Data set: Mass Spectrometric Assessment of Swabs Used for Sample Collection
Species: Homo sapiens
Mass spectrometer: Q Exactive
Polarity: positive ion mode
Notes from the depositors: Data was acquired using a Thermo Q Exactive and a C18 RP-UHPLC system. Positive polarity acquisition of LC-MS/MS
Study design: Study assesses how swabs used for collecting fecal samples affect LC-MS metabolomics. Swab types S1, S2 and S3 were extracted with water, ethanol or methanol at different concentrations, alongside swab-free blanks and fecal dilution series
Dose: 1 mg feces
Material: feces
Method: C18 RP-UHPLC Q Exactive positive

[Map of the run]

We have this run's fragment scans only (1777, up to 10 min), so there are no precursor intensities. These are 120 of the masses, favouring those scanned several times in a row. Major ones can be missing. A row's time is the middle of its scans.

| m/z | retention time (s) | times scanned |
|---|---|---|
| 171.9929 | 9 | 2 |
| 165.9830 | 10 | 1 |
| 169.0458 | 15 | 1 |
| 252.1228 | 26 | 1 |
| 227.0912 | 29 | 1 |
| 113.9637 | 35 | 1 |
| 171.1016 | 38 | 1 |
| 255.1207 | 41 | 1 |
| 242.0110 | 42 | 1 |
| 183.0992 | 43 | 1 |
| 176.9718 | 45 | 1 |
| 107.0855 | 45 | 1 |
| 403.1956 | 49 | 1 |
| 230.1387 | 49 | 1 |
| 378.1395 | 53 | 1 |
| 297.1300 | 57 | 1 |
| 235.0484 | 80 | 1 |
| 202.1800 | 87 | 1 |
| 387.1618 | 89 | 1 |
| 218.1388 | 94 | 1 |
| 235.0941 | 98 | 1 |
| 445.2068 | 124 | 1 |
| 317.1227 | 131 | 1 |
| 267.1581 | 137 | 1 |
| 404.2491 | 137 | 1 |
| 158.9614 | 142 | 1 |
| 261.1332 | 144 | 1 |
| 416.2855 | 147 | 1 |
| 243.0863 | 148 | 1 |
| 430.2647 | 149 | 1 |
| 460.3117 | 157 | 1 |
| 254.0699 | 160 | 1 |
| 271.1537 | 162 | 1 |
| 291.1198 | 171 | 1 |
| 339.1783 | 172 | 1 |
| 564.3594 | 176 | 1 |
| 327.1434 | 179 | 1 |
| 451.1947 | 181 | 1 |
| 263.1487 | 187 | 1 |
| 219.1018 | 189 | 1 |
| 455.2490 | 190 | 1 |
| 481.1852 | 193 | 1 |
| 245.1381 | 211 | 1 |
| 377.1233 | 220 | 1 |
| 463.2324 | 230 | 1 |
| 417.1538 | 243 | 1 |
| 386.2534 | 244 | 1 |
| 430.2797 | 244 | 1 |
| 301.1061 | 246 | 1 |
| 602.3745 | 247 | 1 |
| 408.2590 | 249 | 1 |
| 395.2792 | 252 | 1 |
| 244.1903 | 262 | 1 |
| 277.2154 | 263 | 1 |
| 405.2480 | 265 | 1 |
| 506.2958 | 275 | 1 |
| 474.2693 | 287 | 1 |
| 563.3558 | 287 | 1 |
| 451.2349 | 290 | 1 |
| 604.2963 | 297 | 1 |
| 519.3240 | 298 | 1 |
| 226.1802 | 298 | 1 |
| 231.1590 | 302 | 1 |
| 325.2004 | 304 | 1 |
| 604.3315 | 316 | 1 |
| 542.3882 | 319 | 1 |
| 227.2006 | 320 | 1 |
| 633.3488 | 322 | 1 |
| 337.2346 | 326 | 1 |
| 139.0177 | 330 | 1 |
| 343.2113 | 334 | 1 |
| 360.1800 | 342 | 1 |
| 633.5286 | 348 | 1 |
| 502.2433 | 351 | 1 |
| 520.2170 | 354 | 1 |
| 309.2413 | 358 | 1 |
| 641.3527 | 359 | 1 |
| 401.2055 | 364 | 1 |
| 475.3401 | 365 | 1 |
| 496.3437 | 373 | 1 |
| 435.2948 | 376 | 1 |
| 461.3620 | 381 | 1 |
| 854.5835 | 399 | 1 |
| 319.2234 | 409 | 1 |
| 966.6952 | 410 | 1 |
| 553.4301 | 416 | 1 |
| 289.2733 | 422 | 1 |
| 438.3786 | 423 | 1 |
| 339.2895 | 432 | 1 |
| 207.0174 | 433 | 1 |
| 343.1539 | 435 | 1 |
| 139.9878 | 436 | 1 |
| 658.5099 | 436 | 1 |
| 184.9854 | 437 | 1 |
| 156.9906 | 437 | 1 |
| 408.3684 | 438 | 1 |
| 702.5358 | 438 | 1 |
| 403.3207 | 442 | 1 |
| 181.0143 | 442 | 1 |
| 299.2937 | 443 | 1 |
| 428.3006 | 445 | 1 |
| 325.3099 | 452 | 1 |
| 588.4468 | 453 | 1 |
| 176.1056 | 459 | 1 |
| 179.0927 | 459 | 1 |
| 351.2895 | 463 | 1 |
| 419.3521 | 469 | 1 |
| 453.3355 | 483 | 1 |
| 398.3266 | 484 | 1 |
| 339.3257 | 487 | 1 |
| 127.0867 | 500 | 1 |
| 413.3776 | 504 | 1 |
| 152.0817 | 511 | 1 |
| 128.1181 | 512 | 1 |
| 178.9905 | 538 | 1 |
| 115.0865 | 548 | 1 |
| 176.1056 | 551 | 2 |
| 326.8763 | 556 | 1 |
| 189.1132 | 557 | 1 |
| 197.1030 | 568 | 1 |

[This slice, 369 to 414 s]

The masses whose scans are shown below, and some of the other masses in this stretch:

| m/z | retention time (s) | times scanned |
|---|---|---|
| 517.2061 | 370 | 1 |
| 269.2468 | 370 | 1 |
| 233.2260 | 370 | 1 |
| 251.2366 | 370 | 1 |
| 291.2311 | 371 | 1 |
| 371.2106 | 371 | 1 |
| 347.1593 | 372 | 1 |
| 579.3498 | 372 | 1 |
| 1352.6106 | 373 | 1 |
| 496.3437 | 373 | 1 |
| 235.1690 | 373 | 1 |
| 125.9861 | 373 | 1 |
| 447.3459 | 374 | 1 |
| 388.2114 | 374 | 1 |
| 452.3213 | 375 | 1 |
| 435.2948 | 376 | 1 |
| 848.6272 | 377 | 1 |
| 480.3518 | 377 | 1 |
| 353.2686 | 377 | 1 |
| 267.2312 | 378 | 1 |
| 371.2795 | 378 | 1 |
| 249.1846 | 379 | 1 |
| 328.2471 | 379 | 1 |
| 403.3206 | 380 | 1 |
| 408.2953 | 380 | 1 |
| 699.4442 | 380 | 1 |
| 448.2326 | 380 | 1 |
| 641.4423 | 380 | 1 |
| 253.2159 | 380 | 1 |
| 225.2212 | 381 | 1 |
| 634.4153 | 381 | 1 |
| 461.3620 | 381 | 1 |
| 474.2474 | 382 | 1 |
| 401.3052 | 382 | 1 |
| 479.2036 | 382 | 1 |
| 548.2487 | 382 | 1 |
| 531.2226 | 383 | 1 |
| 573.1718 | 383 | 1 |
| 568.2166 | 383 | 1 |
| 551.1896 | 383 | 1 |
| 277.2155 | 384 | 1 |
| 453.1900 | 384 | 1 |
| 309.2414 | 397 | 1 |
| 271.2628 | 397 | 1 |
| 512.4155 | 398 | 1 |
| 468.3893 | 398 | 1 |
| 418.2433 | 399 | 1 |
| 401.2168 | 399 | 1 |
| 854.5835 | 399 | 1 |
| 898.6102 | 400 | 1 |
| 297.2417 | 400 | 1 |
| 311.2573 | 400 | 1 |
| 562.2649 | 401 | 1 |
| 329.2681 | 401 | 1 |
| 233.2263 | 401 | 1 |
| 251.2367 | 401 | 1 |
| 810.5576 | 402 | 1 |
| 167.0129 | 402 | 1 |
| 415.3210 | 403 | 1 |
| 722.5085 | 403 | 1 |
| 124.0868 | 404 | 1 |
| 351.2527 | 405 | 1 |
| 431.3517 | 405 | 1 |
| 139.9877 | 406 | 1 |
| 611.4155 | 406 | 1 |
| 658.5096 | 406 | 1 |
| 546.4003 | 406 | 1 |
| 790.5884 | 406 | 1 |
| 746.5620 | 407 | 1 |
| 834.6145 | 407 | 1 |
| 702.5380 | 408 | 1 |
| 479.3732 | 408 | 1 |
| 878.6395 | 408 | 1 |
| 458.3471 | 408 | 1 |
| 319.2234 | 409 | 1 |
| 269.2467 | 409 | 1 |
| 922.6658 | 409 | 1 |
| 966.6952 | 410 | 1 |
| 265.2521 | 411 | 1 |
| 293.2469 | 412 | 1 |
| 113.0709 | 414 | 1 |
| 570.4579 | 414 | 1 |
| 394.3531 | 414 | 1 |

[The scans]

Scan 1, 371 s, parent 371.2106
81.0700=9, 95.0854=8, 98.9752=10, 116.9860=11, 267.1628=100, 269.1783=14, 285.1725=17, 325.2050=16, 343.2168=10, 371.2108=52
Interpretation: Precursor loses CO to 343.2168, CH2O2 to 325.2050. Small ions: 95.0854 C7H11+, 81.0700 C6H9+. Tentative formulas, best first: C17H31N4O3S+ 0.43. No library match.

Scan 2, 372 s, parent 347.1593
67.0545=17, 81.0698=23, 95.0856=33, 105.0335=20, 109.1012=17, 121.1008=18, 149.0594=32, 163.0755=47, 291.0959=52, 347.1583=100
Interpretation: C14H29NaO6P+; most likely C14H29O6P as [M+Na]+. No structure assigned. Another ion of the same compound would help confirm this.
Peak formulas, by exact mass:
- 347.1583 precursor
- 291.0959 C10H21NaO6P+ loss of C4H8
- 163.0755 C10H11O2+
- 149.0594 C9H9O2+
- 121.1008 C9H13+
- 109.1012 C8H13+
- 105.0335 C7H5O+
- 95.0856 C7H11+
- 81.0698 C6H9+
- 67.0545 C5H7+

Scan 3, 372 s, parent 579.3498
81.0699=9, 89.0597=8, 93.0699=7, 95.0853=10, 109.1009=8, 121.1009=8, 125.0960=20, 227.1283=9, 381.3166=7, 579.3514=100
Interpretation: Small ions: 121.1009 C9H13+, 109.1009 C8H13+, 95.0853 C7H11+, 93.0699 C7H9+, 89.0597 C4H9O2+, 81.0699 C6H9+. Often a marker: 89.0597 (polyethylene glycol unit); isomers are possible. Tentative formulas, best first: C30H52NaO9+ 0.19; C32H51O9+ 0.12. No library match.

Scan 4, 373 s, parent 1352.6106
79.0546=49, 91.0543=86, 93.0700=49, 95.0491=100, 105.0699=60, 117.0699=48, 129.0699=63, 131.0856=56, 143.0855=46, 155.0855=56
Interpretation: Small ions: 155.0855 C12H11+, 143.0855 C11H11+, 131.0856 C10H11+, 129.0699 C10H9+, 117.0699 C9H9+, 105.0699 C8H9+, 93.0700 C7H9+, 91.0543 C7H7+, 79.0546 C6H7+. Often a marker: 91.0543 (benzyl or tropylium); isomers are possible. No confident formula. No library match.

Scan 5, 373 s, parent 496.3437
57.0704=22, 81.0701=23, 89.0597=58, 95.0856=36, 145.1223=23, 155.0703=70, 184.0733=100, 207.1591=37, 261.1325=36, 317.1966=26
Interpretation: Small ions: 95.0856 C7H11+, 89.0597 C4H9O2+, 81.0701 C6H9+, 57.0704 C4H9+. Often a marker: 89.0597 (polyethylene glycol unit); isomers are possible. Tentative formulas, best first: C31H46NO4+ 0.26. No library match.

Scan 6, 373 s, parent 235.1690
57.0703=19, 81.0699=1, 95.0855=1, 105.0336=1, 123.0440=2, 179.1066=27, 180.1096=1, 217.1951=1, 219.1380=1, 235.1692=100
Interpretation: [M+H]+ of C15H22O2, probably 3,5-Ditert-butyl-4-hydroxybenzaldehyde, CC(C)(C)c1cc(C=O)cc(C(C)(C)C)c1O.
Possible structures for C15H22O2 [M+H]+ (probability):
- 3,5-Ditert-butyl-4-hydroxybenzaldehyde, CC(C)(C)c1cc(C=O)cc(C(C)(C)C)c1O, p=0.88
- 3,5-Di-tert-butylsalicylaldehyde, CC(C)(C)c1cc(C=O)c(O)c(C(C)(C)C)c1, p=0.06
- something else, p=0.06
Peak formulas, by exact mass:
- 235.1692 precursor
- 179.1066 C11H15O2+ (*c1cc(C=O)cc(C(C)(C)C)c1O)
- 123.0440 C7H7O2+
- 105.0336 C7H5O+ benzoyl
- 57.0703 C4H9+ (*C(C)(C)C)

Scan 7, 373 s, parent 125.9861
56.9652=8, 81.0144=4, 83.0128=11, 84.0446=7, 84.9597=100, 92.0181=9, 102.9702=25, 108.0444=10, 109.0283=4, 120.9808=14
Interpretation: Reads as calcium adduct ion (CaC3H4NO2+).

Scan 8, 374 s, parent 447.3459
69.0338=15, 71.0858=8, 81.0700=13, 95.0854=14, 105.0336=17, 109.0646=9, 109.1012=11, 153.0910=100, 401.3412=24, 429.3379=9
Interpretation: Best ion formula, uncertain: C28H47O4+. A better scan would help confirm this.
Peak formulas, by exact mass:
- 429.3379 C28H45O3+ loss of H2O
- 401.3412 C27H45O2+ loss of CH2O2
- 153.0910 C9H13O2+
- 109.1012 C8H13+
- 109.0646 C7H9O+
- 105.0336 C7H5O+
- 95.0854 C7H11+
- 81.0700 C6H9+
- 71.0858 C5H11+
- 69.0338 C4H5O+

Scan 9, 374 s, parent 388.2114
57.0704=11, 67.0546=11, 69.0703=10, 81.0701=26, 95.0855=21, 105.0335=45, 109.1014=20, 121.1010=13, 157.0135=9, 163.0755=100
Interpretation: The ion is C22H30NO5+.
Peak formulas, by exact mass:
- 163.0755 C10H11O2+
- 157.0135 C6H5O5+
- 121.1010 C9H13+
- 109.1014 C8H13+
- 105.0335 C7H5O+
- 95.0855 C7H11+
- 81.0701 C6H9+
- 69.0703 C5H9+
- 67.0546 C5H7+
- 57.0704 C4H9+

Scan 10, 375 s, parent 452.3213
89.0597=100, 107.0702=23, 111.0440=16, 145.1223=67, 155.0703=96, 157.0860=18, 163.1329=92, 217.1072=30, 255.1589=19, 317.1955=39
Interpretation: [M+NH4]+ of C22H42O8, probably Bis[2-(2-butoxyethoxy)ethyl] hexandioate, CCCCOCCOCCOC(=O)CCCCC(=O)OCCOCCOCCCC.
Possible structures for C22H42O8 [M+NH4]+ (probability):
- Bis[2-(2-butoxyethoxy)ethyl] hexandioate, CCCCOCCOCCOC(=O)CCCCC(=O)OCCOCCOCCCC, p=0.71
- bis[2-(2-butoxyethoxy)ethyl] 2-propylpropanedioate, CCCCOCCOCCOC(=O)C(CCC)C(=O)OCCOCCOCCCC, p=0.03
- something else, p=0.26
Peak formulas, by exact mass:
- 217.1072 C10H17O5+
- 163.1329 C8H19O3+ (*OCCOCCOCCCC)
- 157.0860 C8H13O3+
- 155.0703 C8H11O3+
- 145.1223 C8H17O2+ (*CCOCCOCCCC)
- 111.0440 C6H7O2+
- 107.0702 C4H11O3+
- 89.0597 C4H9O2+

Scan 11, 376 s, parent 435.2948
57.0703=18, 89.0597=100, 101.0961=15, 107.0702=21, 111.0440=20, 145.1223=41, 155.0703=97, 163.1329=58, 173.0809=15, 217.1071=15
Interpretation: Comes out with scan 10, and together they fit one molecule, C22H42O8, as [M+NH4]+ there and [M+H]+ here. Putatively Bis[2-(2-butoxyethoxy)ethyl] hexandioate (C22H42O8, [M+H]+): CCCCOCCOCCOC(=O)CCCCC(=O)OCCOCCOCCCC Regioisomers cannot be ruled out by MS2.
Peak formulas, by exact mass:
- 217.1071 C10H17O5+
- 173.0809 C8H13O4+
- 163.1329 C8H19O3+ (*OCCOCCOCCCC)
- 155.0703 C8H11O3+
- 145.1223 C8H17O2+ (*CCOCCOCCCC)
- 111.0440 C6H7O2+
- 107.0702 C4H11O3+
- 101.0961 C6H13O+ (*CCOCCCC)
- 89.0597 C4H9O2+
- 57.0703 C4H9+ (*CCCC)

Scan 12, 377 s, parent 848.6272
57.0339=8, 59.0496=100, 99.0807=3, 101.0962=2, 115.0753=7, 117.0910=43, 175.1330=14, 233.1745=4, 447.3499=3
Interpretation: [M+NH4]+ of C42H86O15, probably CC(O)COC(C)COC(C)COC(C)COC(C)COC(C)COC(C)COC(C)COC(C)COC(C)COC(C)COC(C)COC(C)COC(C)CO.
Possible structures for C42H86O15 [M+NH4]+ (probability):
- CC(O)COC(C)COC(C)COC(C)COC(C)COC(C)COC(C)COC(C)COC(C)COC(C)COC(C)COC(C)COC(C)COC(C)CO, p=0.78
- something else, p=0.22
Peak formulas, by exact mass:
- 175.1330 C9H19O3+
- 117.0910 C6H13O2+
- 115.0753 C6H11O2+
- 59.0496 C3H7O+
- 57.0339 C3H5O+

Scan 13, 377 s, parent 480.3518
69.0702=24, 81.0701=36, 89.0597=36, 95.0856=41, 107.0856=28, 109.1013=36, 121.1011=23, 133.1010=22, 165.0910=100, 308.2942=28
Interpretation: Small ions: 133.1010 C10H13+, 121.1011 C9H13+, 109.1013 C8H13+, 107.0856 C8H11+, 95.0856 C7H11+, 89.0597 C4H9O2+, 81.0701 C6H9+, 69.0702 C5H9+. Often a marker: 89.0597 (polyethylene glycol unit); isomers are possible. Tentative formulas, best first: C24H50NO8+ 0.50; C28H50NO3S+ 0.19. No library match.

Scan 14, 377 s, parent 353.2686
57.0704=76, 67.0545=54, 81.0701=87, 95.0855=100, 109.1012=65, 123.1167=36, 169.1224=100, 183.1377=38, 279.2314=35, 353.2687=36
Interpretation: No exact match. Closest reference: 8-hydroxy-8-(3-octyloxiran-2-yl)octanoic acid, CCCCCCCCC1OC1C(O)CCCCCCC(=O)O ([M+H-H2O]+ 297.2424), shifted by +56.0262 (+C3H4O). 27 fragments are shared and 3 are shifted. That gives C21H37O4+. The link is tentative.
Peak formulas, by exact mass:
- 353.2687 precursor
- 279.2314 C18H31O2+ loss of C3H6O2
- 183.1377 C11H19O2+
- 123.1167 C9H15+
- 109.1012 C8H13+
- 95.0855 C7H11+
- 81.0701 C6H9+
- 67.0545 C5H7+
- 57.0704 C4H9+

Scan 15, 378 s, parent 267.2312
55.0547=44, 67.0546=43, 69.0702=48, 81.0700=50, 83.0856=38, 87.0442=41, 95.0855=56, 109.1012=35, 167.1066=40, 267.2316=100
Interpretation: The ion is C17H31O2+.
Peak formulas, by exact mass:
- 267.2316 precursor
- 167.1066 C10H15O2+
- 109.1012 C8H13+
- 95.0855 C7H11+
- 87.0442 C4H7O2+
- 83.0856 C6H11+
- 81.0700 C6H9+
- 69.0702 C5H9+
- 67.0546 C5H7+
- 55.0547 C4H7+

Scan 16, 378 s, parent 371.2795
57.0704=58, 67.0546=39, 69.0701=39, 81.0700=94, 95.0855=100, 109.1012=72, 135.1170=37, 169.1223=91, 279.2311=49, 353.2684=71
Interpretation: A weak lead: MG 18:2;O, C21H38O5, [M+H]+.
Peak formulas, by exact mass:
- 353.2684 C21H37O4+ loss of H2O
- 279.2311 C18H31O2+ loss of C3H8O3
- 169.1223 C10H17O2+
- 135.1170 C10H15+
- 109.1012 C8H13+
- 95.0855 C7H11+
- 81.0700 C6H9+
- 69.0701 C5H9+
- 67.0546 C5H7+
- 57.0704 C4H9+

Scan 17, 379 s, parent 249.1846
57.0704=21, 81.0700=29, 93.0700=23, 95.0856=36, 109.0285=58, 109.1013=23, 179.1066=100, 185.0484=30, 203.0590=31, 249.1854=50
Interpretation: The ion is C16H25O2+.
Possible structures for C16H24O2 [M+H]+ (probability):
- 2,5-bis(2-methylbutan-2-yl)cyclohexa-2,5-diene-1,4-dione, CCC(C)(C)C1=CC(=O)C(C(C)(C)CC)=CC1=O, p=0.26
- 11-hydroxyhexadeca-7,9-diyn-6-one, CCCCCC(=O)C#CC#CC(O)CCCCC, p=0.12
- something else, p=0.62
Peak formulas, by exact mass:
- 249.1854 precursor
- 179.1066 C11H15O2+ loss of C5H10
- 109.1013 C8H13+
- 109.0285 C6H5O2+
- 95.0856 C7H11+
- 93.0700 C7H9+
- 81.0700 C6H9+
- 57.0704 C4H9+

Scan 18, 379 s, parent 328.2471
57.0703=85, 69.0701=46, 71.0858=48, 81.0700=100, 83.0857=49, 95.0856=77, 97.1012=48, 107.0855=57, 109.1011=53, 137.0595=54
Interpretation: C18H34NO4+; most likely C18H30O4 as [M+NH4]+. No structure assigned.
Peak formulas, by exact mass:
- 137.0595 C8H9O2+
- 109.1011 C8H13+
- 107.0855 C8H11+
- 97.1012 C7H13+
- 95.0856 C7H11+
- 83.0857 C6H11+
- 81.0700 C6H9+
- 71.0858 C5H11+
- 69.0701 C5H9+
- 57.0703 C4H9+

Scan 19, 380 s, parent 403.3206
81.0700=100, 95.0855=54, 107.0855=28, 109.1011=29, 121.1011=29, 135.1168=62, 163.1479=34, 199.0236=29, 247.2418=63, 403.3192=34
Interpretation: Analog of Ursolic acid (CC1CCC2(C(=O)O)CCC3(C)C(=CCC4C5(C)CCC(O)C(C)(C)C5CCC43C)C2C1C); mass difference -54.0470, -C4H6. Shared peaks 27, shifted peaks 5. Ion C26H43O3+, neutral C26H42O3. The formula is firmer than the structure.
Peak formulas, by exact mass:
- 403.3192 precursor
- 163.1479 C12H19+
- 135.1168 C10H15+
- 121.1011 C9H13+
- 109.1011 C8H13+
- 107.0855 C8H11+
- 95.0855 C7H11+
- 81.0700 C6H9+

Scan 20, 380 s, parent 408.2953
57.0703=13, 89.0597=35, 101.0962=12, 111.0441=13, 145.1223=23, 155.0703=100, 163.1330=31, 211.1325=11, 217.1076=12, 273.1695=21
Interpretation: C20H42NO7+; most likely C20H38O7 as [M+NH4]+. No structure assigned.
Possible structures for C20H38O7 [M+NH4]+ (probability):
- CCCCOCCOCCOC(=O)CCCCC(=O)OCCOCCCC (in silico), p=0.20
- something else, p=0.80
Peak formulas, by exact mass:
- 217.1076 C10H17O5+
- 211.1325 C12H19O3+
- 163.1330 C8H19O3+
- 155.0703 C8H11O3+
- 145.1223 C8H17O2+
- 111.0441 C6H7O2+
- 101.0962 C6H13O+
- 89.0597 C4H9O2+
- 57.0703 C4H9+

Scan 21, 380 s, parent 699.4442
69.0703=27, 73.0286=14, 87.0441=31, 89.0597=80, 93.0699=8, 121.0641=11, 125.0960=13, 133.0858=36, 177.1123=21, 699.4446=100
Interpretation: Small ions: 93.0699 C7H9+, 89.0597 C4H9O2+, 87.0441 C4H7O2+, 73.0286 C3H5O2+, 69.0703 C5H9+. Often a marker: 89.0597 (polyethylene glycol unit); isomers are possible. Tentative formulas, best first: C41H63O9+ 0.16. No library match.

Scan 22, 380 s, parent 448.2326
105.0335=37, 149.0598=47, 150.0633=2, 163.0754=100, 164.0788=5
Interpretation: C24H34NO7+; most likely C24H30O7 as [M+NH4]+. No structure assigned.
Peak formulas, by exact mass:
- 163.0754 C10H11O2+
- 149.0598 C9H9O2+
- 105.0335 C7H5O+

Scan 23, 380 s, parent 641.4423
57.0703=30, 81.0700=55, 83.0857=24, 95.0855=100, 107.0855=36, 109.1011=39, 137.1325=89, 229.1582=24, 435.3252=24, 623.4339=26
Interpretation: Precursor loses H2O to 623.4339. Tentative formulas, best first: C39H61O7+ 0.86. The first would be C39H60O7 as [M+H]+. If C39H61O7+: fragments: 623.4339 C39H59O6+, 435.3252 C30H43O2+, 229.1582 C16H21O+, 137.1325 C10H17+, 109.1011 C8H13+, 107.0855 C8H11+, 95.0855 C7H11+, 83.0857 C6H11+, 81.0700 C6H9+, 57.0703 C4H9+. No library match.

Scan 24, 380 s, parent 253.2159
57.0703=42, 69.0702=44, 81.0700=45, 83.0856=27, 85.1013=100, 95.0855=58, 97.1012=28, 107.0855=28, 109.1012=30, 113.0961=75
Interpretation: The ion is C16H29O2+. Likely class: Fatty Acyls.
Peak formulas, by exact mass:
- 113.0961 C7H13O+
- 109.1012 C8H13+
- 107.0855 C8H11+
- 97.1012 C7H13+
- 95.0855 C7H11+
- 85.1013 C6H13+
- 83.0856 C6H11+
- 81.0700 C6H9+
- 69.0702 C5H9+
- 57.0703 C4H9+

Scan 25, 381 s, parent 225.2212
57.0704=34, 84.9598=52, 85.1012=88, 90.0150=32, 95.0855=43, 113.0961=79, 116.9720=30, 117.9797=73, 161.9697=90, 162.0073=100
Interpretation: The ion is C15H29O+. A better scan would help confirm this. Much of the strong signal is not assigned to this ion.

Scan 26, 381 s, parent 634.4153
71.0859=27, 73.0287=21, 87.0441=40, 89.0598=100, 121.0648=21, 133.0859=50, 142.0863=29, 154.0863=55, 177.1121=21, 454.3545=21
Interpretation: Precursor loses C6H12O6 to 454.3545. Small ions: 89.0598 C4H9O2+, 87.0441 C4H7O2+, 73.0287 C3H5O2+, 71.0859 C5H11+. Often a marker: 89.0598 (polyethylene glycol unit); isomers are possible. Tentative formulas, best first: C32H60NO11+ 0.47. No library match.

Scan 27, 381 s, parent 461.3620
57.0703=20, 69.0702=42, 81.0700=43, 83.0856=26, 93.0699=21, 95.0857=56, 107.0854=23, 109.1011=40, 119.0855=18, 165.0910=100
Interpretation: The ion is C29H49O4+.
Peak formulas, by exact mass:
- 165.0910 C10H13O2+
- 119.0855 C9H11+
- 109.1011 C8H13+
- 107.0854 C8H11+
- 95.0857 C7H11+
- 93.0699 C7H9+
- 83.0856 C6H11+
- 81.0700 C6H9+
- 69.0702 C5H9+
- 57.0703 C4H9+

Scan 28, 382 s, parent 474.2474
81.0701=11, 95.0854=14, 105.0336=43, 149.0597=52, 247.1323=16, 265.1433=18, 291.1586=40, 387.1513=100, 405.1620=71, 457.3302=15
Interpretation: Best ion formula, uncertain: C26H36NO7+.
Peak formulas, by exact mass:
- 291.1586 C17H23O4+
- 265.1433 C15H21O4+
- 247.1323 C15H19O3+
- 149.0597 C9H9O2+
- 105.0336 C7H5O+
- 95.0854 C7H11+
- 81.0701 C6H9+

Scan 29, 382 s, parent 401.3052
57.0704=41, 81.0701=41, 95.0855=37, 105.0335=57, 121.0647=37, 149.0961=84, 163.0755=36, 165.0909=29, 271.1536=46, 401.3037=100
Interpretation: C26H41O3+; most likely C26H40O3 as [M+H]+. No structure assigned.
Possible structures for C26H40O3 [M+H]+ (probability):
- Inecalcitol, CC(CC#CC(C)(C)O)C1CCC2C(=CC=C3CC(O)CC(O)C3)CCCC21C, p=0.17
- 1-phenylicosane-1,2,3-trione, CCCCCCCCCCCCCCCCCC(=O)C(=O)C(=O)c1ccccc1, p=0.04
- something else, p=0.79
Peak formulas, by exact mass:
- 401.3037 precursor
- 165.0909 C10H13O2+
- 163.0755 C10H11O2+
- 149.0961 C10H13O+
- 121.0647 C8H9O+
- 105.0335 C7H5O+
- 95.0855 C7H11+
- 81.0701 C6H9+
- 57.0704 C4H9+

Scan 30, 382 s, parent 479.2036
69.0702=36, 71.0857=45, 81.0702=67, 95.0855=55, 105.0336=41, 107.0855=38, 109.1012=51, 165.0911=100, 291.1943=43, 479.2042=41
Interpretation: C26H32NaO7+; most likely C26H32O7 as [M+Na]+. No structure assigned. Another ion of the same compound would help confirm this.
Peak formulas, by exact mass:
- 479.2042 precursor
- 165.0911 C10H13O2+
- 109.1012 C8H13+
- 107.0855 C8H11+
- 105.0336 C7H5O+
- 95.0855 C7H11+
- 81.0702 C6H9+
- 71.0857 C5H11+
- 69.0702 C5H9+

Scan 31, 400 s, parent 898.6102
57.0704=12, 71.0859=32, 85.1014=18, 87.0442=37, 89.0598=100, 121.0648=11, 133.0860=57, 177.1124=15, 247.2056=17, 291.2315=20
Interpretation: [M+NH4]+ of C45H84O16; a weak lead is CCCCCCCCCc1ccc(OCCOCCOCCOCCOCCOCCOCCOCCOCCOCCOCCOCCOCCOCCOCCO)cc1 or something close to it.
Possible structures for C45H84O16 [M+NH4]+ (probability):
- CCCCCCCCCc1ccc(OCCOCCOCCOCCOCCOCCOCCOCCOCCOCCOCCOCCOCCOCCOCCO)cc1, p=0.39
- CCC(C)CCC(CC)c1ccc(OCCOCCOCCOCCOCCOCCOCCOCCOCCOCCOCCOCCOCCOCCOCCO)cc1, p=0.04
- something else, p=0.57
Peak formulas, by exact mass:
- 291.2315 C19H31O2+
- 247.2056 C17H27O+
- 177.1124 C8H17O4+
- 133.0860 C6H13O3+
- 121.0648 C8H9O+
- 89.0598 C4H9O2+
- 87.0442 C4H7O2+
- 85.1014 C6H13+
- 71.0859 C5H11+
- 57.0704 C4H9+

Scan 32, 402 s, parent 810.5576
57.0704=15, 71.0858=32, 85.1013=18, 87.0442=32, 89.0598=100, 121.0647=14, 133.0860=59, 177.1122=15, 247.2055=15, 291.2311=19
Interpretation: [M+NH4]+ of C41H76O14; a weak lead is CCCCCCCCCc1ccc(OCCOCCOCCOCCOCCOCCOCCOCCOCCOCCOCCOCCOCCO)cc1 or something close to it.
Possible structures for C41H76O14 [M+NH4]+ (probability):
- CCCCCCCCCc1ccc(OCCOCCOCCOCCOCCOCCOCCOCCOCCOCCOCCOCCOCCO)cc1, p=0.23
- CCCCCCC(C)(C)c1ccc(OCCOCCOCCOCCOCCOCCOCCOCCOCCOCCOCCOCCOCCO)cc1, p=0.05
- CCC(C)CCC(CC)c1ccc(OCCOCCOCCOCCOCCOCCOCCOCCOCCOCCOCCOCCOCCO)cc1, p=0.05
- CCCCCC(C)(CC)c1ccc(OCCOCCOCCOCCOCCOCCOCCOCCOCCOCCOCCOCCOCCO)cc1, p=0.03
- something else, p=0.64
Peak formulas, by exact mass:
- 291.2311 C19H31O2+
- 247.2055 C17H27O+
- 177.1122 C8H17O4+
- 133.0860 C6H13O3+
- 121.0647 C8H9O+
- 89.0598 C4H9O2+
- 87.0442 C4H7O2+
- 85.1013 C6H13+
- 71.0858 C5H11+
- 57.0704 C4H9+

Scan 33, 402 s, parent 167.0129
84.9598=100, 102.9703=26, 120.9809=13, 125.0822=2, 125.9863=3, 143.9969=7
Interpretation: Likely inorganic or metal-containing ion.

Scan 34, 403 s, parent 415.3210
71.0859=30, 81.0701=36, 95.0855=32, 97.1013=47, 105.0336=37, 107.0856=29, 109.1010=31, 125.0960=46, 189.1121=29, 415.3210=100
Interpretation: C27H43O3+; most likely C27H42O3 as [M+H]+. No structure assigned.
Peak formulas, by exact mass:
- 415.3210 precursor
- 125.0960 C8H13O+
- 109.1010 C8H13+
- 107.0856 C8H11+
- 105.0336 C7H5O+
- 97.1013 C7H13+
- 95.0855 C7H11+
- 81.0701 C6H9+
- 71.0859 C5H11+

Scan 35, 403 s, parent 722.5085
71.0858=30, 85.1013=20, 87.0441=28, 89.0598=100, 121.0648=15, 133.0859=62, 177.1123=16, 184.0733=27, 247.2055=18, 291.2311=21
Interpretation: [M+NH4]+ of C37H68O12; a weak lead is CCCCCCCCCc1ccc(OCCOCCOCCOCCOCCOCCOCCOCCOCCOCCOCCO)cc1 or something close to it. Likely class: Phenol ethers.
Possible structures for C37H68O12 [M+NH4]+ (probability):
- CCCCCCCCCc1ccc(OCCOCCOCCOCCOCCOCCOCCOCCOCCOCCOCCO)cc1, p=0.37
- CCCCCCC(C)(C)c1ccc(OCCOCCOCCOCCOCCOCCOCCOCCOCCOCCOCCO)cc1, p=0.11
- CCC(C)CCC(CC)c1ccc(OCCOCCOCCOCCOCCOCCOCCOCCOCCOCCOCCO)cc1, p=0.06
- something else, p=0.46
Peak formulas, by exact mass:
- 291.2311 C19H31O2+
- 247.2055 C17H27O+
- 177.1123 C8H17O4+
- 133.0859 C6H13O3+
- 121.0648 C8H9O+
- 89.0598 C4H9O2+
- 87.0441 C4H7O2+
- 85.1013 C6H13+
- 71.0858 C5H11+

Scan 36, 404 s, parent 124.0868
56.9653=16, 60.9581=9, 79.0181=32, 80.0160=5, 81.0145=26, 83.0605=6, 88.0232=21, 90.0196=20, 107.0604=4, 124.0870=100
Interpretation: Best ion formula, uncertain: C6H10N3+. Much of the strong signal is not assigned to this ion.

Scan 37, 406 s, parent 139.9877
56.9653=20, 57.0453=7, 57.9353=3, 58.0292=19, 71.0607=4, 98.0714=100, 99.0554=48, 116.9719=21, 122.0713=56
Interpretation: Likely inorganic or metal-containing ion. A better scan would help confirm this.

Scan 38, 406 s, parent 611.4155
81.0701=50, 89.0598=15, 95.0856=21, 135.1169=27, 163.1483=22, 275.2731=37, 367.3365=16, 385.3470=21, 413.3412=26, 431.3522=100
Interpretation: C34H59O9+; most likely C34H58O9 as [M+H]+. No structure assigned.
Peak formulas, by exact mass:
- 431.3522 C28H47O3+
- 413.3412 C28H45O2+
- 385.3470 C27H45O+
- 367.3365 C27H43+
- 275.2731 C20H35+
- 163.1483 C12H19+
- 135.1169 C10H15+
- 95.0856 C7H11+
- 81.0701 C6H9+

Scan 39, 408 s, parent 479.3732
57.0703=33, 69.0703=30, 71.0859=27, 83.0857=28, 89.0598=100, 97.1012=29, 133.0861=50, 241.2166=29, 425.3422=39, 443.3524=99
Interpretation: Best ion formula, uncertain: C29H51O5+.
Peak formulas, by exact mass:
- 443.3524 C29H47O3+ loss of 2 H2O
- 425.3422 C29H45O2+ loss of 3 H2O
- 241.2166 C15H29O2+
- 97.1012 C7H13+
- 83.0857 C6H11+
- 71.0859 C5H11+
- 69.0703 C5H9+
- 57.0703 C4H9+

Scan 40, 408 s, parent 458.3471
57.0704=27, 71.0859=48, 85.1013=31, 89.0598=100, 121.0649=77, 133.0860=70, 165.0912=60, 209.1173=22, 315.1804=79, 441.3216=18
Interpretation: C25H48NO6+; most likely C25H44O6 as [M+NH4]+. No structure assigned. Likely class: Benzene and substituted derivatives.
Possible structures for C25H44O6 [M+NH4]+ (probability):
- CCCCCCC(C)(C)c1ccc(OCCOCCOCCOCCOCCO)cc1, p=0.28
- CCCCCCCCCc1ccc(OCCOCCOCCOCCOCCO)cc1, p=0.14
- something else, p=0.58
Peak formulas, by exact mass:
- 441.3216 C25H45O6+ loss of NH3
- 315.1804 C16H27O6+
- 209.1173 C12H17O3+
- 165.0912 C10H13O2+
- 121.0649 C8H9O+
- 85.1013 C6H13+
- 71.0859 C5H11+
- 57.0704 C4H9+

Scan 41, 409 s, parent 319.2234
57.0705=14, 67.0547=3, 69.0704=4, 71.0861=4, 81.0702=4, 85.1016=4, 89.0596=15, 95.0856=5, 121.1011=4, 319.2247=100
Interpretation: Best ion formula, uncertain: C18H32NaO3+.
Peak formulas, by exact mass:
- 319.2247 precursor
- 121.1011 C9H13+
- 95.0856 C7H11+
- 85.1016 C6H13+
- 81.0702 C6H9+
- 71.0861 C5H11+
- 69.0704 C5H9+
- 67.0547 C5H7+
- 57.0705 C4H9+

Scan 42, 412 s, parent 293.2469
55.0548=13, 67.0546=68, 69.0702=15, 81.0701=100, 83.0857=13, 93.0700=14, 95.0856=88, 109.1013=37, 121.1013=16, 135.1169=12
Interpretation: A weak lead: FA 18:3 methyl ester, C19H32O2, [M+H]+.
Peak formulas, by exact mass:
- 135.1169 C10H15+
- 121.1013 C9H13+
- 109.1013 C8H13+
- 95.0856 C7H11+
- 93.0700 C7H9+
- 83.0857 C6H11+
- 81.0701 C6H9+
- 69.0702 C5H9+
- 67.0546 C5H7+
- 55.0548 C4H7+

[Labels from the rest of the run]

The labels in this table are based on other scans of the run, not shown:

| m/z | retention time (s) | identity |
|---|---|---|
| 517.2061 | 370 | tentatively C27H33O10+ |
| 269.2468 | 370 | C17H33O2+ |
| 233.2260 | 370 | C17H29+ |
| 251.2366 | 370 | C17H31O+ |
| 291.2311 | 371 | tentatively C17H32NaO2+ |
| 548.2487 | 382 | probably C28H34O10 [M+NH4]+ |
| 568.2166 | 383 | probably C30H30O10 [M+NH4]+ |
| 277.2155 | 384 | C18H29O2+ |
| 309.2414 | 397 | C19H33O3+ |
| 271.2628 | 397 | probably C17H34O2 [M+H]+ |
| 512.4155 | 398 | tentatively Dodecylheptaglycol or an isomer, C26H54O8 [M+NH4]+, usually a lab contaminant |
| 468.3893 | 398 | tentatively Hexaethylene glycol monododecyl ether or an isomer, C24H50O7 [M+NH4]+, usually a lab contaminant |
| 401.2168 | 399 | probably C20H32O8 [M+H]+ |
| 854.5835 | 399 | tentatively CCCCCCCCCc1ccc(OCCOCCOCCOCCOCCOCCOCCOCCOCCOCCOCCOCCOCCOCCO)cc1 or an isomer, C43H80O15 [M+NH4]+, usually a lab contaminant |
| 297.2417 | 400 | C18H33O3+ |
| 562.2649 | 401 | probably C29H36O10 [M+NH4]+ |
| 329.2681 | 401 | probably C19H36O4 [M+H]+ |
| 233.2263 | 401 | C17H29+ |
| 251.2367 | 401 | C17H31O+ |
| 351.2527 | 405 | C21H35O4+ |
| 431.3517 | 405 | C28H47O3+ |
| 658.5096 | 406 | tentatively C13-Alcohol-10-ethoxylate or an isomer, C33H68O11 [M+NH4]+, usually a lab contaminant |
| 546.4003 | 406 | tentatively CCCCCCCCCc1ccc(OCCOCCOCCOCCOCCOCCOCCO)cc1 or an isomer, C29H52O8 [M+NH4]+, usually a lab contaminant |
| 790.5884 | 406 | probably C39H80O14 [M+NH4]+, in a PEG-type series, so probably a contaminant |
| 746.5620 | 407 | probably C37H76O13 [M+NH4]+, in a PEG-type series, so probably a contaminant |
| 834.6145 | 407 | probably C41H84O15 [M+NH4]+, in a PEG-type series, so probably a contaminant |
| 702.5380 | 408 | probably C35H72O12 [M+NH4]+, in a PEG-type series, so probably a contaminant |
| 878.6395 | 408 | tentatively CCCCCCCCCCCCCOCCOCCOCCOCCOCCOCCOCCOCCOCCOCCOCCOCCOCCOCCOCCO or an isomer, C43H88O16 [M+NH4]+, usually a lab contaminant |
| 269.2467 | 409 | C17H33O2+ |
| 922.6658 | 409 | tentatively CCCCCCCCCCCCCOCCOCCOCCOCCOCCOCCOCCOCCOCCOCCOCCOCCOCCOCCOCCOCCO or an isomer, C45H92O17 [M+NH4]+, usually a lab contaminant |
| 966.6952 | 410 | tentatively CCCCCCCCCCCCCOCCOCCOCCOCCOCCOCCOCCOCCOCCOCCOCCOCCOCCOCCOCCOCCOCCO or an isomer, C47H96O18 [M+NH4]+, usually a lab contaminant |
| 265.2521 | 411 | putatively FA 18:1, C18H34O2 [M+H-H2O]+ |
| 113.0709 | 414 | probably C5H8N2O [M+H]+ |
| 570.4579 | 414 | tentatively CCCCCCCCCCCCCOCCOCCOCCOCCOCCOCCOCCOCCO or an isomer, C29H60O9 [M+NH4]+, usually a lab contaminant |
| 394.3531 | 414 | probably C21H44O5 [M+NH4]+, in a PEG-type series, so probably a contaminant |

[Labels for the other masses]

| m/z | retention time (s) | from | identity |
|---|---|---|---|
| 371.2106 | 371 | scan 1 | not assigned |
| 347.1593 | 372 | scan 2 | probably C14H29O6P [M+Na]+ |
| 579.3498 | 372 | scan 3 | not assigned |
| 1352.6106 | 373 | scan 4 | not assigned |
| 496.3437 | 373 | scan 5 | not assigned |
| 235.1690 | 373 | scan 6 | likely 3,5-Ditert-butyl-4-hydroxybenzaldehyde, C15H22O2 [M+H]+, usually a lab contaminant |
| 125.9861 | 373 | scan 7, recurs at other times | probably a calcium adduct ion (perhaps background, or a peak's tail) |
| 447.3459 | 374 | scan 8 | tentatively C28H47O4+ |
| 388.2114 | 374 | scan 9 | C22H30NO5+ |
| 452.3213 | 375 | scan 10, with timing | probably [M+NH4]+ of the molecule that gives 435.2948 (putatively Bis[2-(2-butoxyethoxy)ethyl] hexandioate), usually a lab contaminant |
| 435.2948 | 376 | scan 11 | putatively Bis[2-(2-butoxyethoxy)ethyl] hexandioate, C22H42O8 [M+H]+, usually a lab contaminant |
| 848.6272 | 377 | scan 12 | likely CC(O)COC(C)COC(C)COC(C)COC(C)COC(C)COC(C)COC(C)COC(C)COC(C)COC(C)COC(C)COC(C)COC(C)CO, C42H86O15 [M+NH4]+, usually a lab contaminant |
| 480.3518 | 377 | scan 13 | not assigned |
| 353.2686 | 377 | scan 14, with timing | probably [M+H-H2O]+ of the molecule that gives 371.2795 (tentatively MG 18:2;O) |
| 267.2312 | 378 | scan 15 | C17H31O2+ |
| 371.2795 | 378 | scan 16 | tentatively MG 18:2;O, C21H38O5 [M+H]+ |
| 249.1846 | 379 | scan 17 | C16H25O2+ |
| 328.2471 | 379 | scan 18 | probably C18H30O4 [M+NH4]+ |
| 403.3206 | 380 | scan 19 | C26H43O3+ |
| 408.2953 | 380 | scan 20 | probably C20H38O7 [M+NH4]+ |
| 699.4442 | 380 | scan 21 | not assigned |
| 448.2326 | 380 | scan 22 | probably C24H30O7 [M+NH4]+ |
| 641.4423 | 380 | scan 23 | not assigned |
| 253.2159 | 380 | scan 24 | C16H29O2+ |
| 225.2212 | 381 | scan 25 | probably C15H29O+ (the spectrum may be mixed) |
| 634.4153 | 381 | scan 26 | not assigned |
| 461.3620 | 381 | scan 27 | C29H49O4+ |
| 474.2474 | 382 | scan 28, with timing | probably [M+NH4]+ of the molecule that gives 479.2036 (C26H32O7) |
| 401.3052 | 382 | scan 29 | probably C26H40O3 [M+H]+ |
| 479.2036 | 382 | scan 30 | probably C26H32O7 [M+Na]+ |
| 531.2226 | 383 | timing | probably [M+H]+ of the molecule that gives 548.2487 (C28H34O10) |
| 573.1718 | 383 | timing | probably [M+Na]+ of the molecule that gives 568.2166 (C30H30O10) |
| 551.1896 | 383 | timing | probably [M+H]+ of the molecule that gives 568.2166 (C30H30O10) |
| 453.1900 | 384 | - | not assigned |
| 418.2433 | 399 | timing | probably [M+NH4]+ of the molecule that gives 401.2168 (C20H32O8) |
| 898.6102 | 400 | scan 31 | tentatively CCCCCCCCCc1ccc(OCCOCCOCCOCCOCCOCCOCCOCCOCCOCCOCCOCCOCCOCCOCCO)cc1 or an isomer, C45H84O16 [M+NH4]+, usually a lab contaminant |
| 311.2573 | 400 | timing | probably [M+H-H2O]+ of the molecule that gives 329.2681 (C19H36O4) |
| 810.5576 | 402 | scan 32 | tentatively CCCCCCCCCc1ccc(OCCOCCOCCOCCOCCOCCOCCOCCOCCOCCOCCOCCOCCO)cc1 or an isomer, C41H76O14 [M+NH4]+, usually a lab contaminant |
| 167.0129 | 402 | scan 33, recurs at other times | probably an inorganic or metal-containing ion (perhaps background, or a peak's tail) |
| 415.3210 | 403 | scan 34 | probably C27H42O3 [M+H]+ |
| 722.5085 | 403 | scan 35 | tentatively CCCCCCCCCc1ccc(OCCOCCOCCOCCOCCOCCOCCOCCOCCOCCOCCO)cc1 or an isomer, C37H68O12 [M+NH4]+, usually a lab contaminant |
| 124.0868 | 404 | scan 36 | tentatively C6H10N3+ (the spectrum may be mixed) |
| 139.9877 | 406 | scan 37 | probably an inorganic or metal-containing ion |
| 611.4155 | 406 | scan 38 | probably C34H58O9 [M+H]+ |
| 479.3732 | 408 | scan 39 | tentatively C29H51O5+ |
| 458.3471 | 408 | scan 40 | probably C25H44O6 [M+NH4]+ |
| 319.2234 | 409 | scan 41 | tentatively C18H32NaO3+ |
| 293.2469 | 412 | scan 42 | tentatively FA 18:3 methyl ester, C19H32O2 [M+H]+ |

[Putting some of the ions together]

- At 376 s, 2 masses probably come from one molecule, putatively Bis[2-(2-butoxyethoxy)ethyl] hexandioate (C22H42O8), usually a lab contaminant: 435.2948 [M+H]+ and 452.3213 [M+NH4]+.
- At 378 s, 2 masses probably come from one molecule, tentatively MG 18:2;O (C21H38O5): 371.2795 [M+H]+ and 353.2686 [M+H-H2O]+.
- At 382 s, 2 masses probably come from one molecule, C26H32O7: 479.2036 [M+Na]+ and 474.2474 [M+NH4]+.
- At 382 s, 2 masses probably come from one molecule, C28H34O10: 548.2487 [M+NH4]+ and 531.2226 [M+H]+.
- At 383 s, 3 masses probably come from one molecule, C30H30O10: 568.2166 [M+NH4]+, 551.1896 [M+H]+ and 573.1718 [M+Na]+.
- At 399 s, 2 masses probably come from one molecule, C20H32O8: 401.2168 [M+H]+ and 418.2433 [M+NH4]+.
- At 401 s, 2 masses probably come from one molecule, C19H36O4: 329.2681 [M+H]+ and 311.2573 [M+H-H2O]+.